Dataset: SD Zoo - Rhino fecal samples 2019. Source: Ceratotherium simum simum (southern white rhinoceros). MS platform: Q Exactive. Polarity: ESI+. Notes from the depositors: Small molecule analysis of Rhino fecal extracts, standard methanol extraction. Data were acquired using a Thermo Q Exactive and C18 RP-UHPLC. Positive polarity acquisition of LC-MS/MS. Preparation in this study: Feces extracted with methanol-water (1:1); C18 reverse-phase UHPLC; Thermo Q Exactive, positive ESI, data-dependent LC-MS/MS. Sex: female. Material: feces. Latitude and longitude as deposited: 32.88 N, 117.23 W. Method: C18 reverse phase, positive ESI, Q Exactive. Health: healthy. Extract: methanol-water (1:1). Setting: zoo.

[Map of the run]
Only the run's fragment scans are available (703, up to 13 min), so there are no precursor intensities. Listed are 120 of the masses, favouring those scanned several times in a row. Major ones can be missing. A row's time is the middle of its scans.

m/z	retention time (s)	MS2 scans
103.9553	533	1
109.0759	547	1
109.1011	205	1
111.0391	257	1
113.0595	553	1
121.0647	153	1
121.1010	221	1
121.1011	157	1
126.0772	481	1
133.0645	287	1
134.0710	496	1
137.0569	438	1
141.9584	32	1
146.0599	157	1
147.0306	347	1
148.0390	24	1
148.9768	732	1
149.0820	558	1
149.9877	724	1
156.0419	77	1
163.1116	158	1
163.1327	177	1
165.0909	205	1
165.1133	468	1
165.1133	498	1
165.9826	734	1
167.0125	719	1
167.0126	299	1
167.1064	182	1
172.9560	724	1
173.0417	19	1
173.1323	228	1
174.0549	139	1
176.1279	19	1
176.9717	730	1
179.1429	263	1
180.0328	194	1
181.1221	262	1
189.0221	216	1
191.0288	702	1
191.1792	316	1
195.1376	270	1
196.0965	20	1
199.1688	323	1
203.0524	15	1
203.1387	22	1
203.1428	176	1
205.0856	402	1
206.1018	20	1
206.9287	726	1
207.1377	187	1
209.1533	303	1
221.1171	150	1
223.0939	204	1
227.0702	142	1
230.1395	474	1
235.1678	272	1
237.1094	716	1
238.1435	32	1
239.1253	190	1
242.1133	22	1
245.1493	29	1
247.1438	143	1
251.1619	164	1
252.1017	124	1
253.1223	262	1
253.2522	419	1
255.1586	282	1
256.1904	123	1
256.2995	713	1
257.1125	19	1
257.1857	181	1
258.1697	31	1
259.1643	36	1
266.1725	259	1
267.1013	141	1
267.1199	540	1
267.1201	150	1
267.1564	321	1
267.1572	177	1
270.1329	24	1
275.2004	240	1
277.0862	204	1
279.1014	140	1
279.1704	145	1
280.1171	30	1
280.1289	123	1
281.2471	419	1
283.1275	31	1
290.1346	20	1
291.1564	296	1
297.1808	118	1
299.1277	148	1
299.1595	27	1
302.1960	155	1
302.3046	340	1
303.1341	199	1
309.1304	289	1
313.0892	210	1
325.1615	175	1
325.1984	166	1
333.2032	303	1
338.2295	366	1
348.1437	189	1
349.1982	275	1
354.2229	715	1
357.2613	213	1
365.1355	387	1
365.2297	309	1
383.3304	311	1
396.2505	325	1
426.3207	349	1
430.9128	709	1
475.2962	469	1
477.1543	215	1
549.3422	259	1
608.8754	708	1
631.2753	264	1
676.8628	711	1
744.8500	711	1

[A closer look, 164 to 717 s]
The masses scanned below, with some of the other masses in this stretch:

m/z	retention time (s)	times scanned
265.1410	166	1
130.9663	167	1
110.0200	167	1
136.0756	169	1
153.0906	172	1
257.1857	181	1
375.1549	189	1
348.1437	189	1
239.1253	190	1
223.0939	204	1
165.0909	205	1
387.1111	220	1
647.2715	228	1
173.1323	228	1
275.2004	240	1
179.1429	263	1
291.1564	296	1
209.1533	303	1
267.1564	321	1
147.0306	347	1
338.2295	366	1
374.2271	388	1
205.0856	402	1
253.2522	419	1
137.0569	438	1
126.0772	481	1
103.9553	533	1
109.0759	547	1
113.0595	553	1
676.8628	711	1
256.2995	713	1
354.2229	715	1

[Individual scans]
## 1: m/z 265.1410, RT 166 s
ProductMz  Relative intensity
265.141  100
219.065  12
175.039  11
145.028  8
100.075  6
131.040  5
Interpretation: Ion formula C13H22NaO4+; adduct and structure open. Another ion of the same compound would help confirm this.

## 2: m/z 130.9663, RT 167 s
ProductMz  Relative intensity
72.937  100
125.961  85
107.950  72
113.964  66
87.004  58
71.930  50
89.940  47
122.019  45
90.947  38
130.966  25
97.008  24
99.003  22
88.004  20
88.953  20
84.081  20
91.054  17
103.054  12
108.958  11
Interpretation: Probably not a sample metabolite as such: iron adduct ion, FeC2H5NO2+. Confidence 0.97.

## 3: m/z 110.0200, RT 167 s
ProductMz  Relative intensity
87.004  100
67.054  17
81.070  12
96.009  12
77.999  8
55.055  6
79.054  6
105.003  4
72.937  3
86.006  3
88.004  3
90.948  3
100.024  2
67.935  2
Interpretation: Likely inorganic or metal-containing ion. This scan alone may not settle the call. Confidence 0.90.

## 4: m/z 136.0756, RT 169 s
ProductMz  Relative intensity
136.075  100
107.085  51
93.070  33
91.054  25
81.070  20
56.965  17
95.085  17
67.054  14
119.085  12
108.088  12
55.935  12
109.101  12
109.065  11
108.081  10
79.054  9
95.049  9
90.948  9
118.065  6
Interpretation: Ion formula C8H10NO+; adduct and structure open.

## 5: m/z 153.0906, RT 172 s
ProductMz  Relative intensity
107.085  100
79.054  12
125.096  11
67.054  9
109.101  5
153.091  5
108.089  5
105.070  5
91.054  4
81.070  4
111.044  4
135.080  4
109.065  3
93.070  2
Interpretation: Ion formula C9H13O2+; adduct and structure open. This scan alone may not settle the call. Confidence 0.94.
Peak formulas, by exact mass:
67.054 C5H7+ loss of C4H6O2
79.054 C6H7+ loss of C3H6O2
81.070 C6H9+ loss of C3H4O2
91.054 C7H7+ loss of C2H6O2
105.070 C8H9+ loss of CH4O2
107.085 C8H11+ loss of CH2O2
109.101 C8H13+ loss of CO2
111.044 C6H7O2+ loss of C3H6
125.096 C8H13O+ loss of CO
135.080 C9H11O+ loss of H2O
153.091 C9H13O2+ precursor

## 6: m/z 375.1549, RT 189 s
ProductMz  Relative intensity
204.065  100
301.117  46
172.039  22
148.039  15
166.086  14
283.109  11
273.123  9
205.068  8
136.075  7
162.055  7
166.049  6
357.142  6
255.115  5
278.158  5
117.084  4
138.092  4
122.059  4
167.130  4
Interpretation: C19H23N2O6+; most likely C19H22N2O6 as [M+H]+. No structure assigned. Confidence 0.82.
Peak formulas, by exact mass:
122.059 C7H8NO+
136.075 C8H10NO+
138.092 C8H12NO+
148.039 C8H6NO2+
162.055 C9H8NO2+
166.049 C8H8NO3+
166.086 C9H12NO2+
172.039 C10H6NO2+
204.065 C11H10NO3+ loss of C8H13NO3
273.123 C15H17N2O3+ loss of C4H6O3

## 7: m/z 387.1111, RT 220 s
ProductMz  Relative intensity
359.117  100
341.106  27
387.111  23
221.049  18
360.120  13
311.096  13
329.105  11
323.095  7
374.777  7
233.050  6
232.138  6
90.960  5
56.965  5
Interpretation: Formula candidates: C17H25O6P2+ 0.24. Neutral losses: CO to 359.117, CH2O2 to 341.106.

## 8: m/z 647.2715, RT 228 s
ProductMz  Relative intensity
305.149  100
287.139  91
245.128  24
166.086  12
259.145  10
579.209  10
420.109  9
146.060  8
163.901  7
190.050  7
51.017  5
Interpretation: Formula candidates: C37H40N2NaO7+ 0.27.

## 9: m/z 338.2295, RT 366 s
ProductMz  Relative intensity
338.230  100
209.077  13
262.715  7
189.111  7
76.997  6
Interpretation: Ion formula C17H33NNaO4+; adduct and structure open. Another ion of the same compound would help confirm this.

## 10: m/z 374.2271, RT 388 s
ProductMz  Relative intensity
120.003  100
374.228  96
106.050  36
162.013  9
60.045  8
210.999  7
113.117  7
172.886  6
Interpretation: Small ions: 106.050 C3H8NO3+, 60.045 C2H6NO+.

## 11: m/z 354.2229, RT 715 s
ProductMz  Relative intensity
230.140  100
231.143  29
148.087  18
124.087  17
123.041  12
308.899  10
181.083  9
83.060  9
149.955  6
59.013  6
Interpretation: Small ions: 148.087 C8H10N3+, 124.087 C6H10N3+, 83.060 C4H7N2+, 59.013 C2H3O2+.

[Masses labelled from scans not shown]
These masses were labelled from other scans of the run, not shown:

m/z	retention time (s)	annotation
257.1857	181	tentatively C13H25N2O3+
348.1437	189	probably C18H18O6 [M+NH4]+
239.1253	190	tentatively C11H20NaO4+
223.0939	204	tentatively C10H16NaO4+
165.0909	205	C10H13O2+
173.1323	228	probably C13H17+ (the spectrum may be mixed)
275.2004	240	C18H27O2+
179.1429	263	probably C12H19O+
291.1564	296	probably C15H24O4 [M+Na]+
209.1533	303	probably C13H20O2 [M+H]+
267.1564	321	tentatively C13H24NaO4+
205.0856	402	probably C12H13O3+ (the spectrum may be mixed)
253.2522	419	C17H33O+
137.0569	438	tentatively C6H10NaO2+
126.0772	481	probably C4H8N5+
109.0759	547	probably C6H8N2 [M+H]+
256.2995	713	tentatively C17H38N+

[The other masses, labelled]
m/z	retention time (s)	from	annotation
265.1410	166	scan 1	probably C13H22NaO4+
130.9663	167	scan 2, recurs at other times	probably an iron adduct ion (perhaps background, or a peak's tail)
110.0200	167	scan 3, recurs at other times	probably an inorganic or metal-containing ion (perhaps background, or a peak's tail)
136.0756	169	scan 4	probably C8H10NO+
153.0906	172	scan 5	probably C9H13O2+
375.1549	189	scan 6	probably C19H22N2O6 [M+H]+
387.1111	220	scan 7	unassigned
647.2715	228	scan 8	unassigned
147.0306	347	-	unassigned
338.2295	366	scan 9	probably C17H33NNaO4+
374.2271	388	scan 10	unassigned
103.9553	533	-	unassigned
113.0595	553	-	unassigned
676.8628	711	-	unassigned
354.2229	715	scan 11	unassigned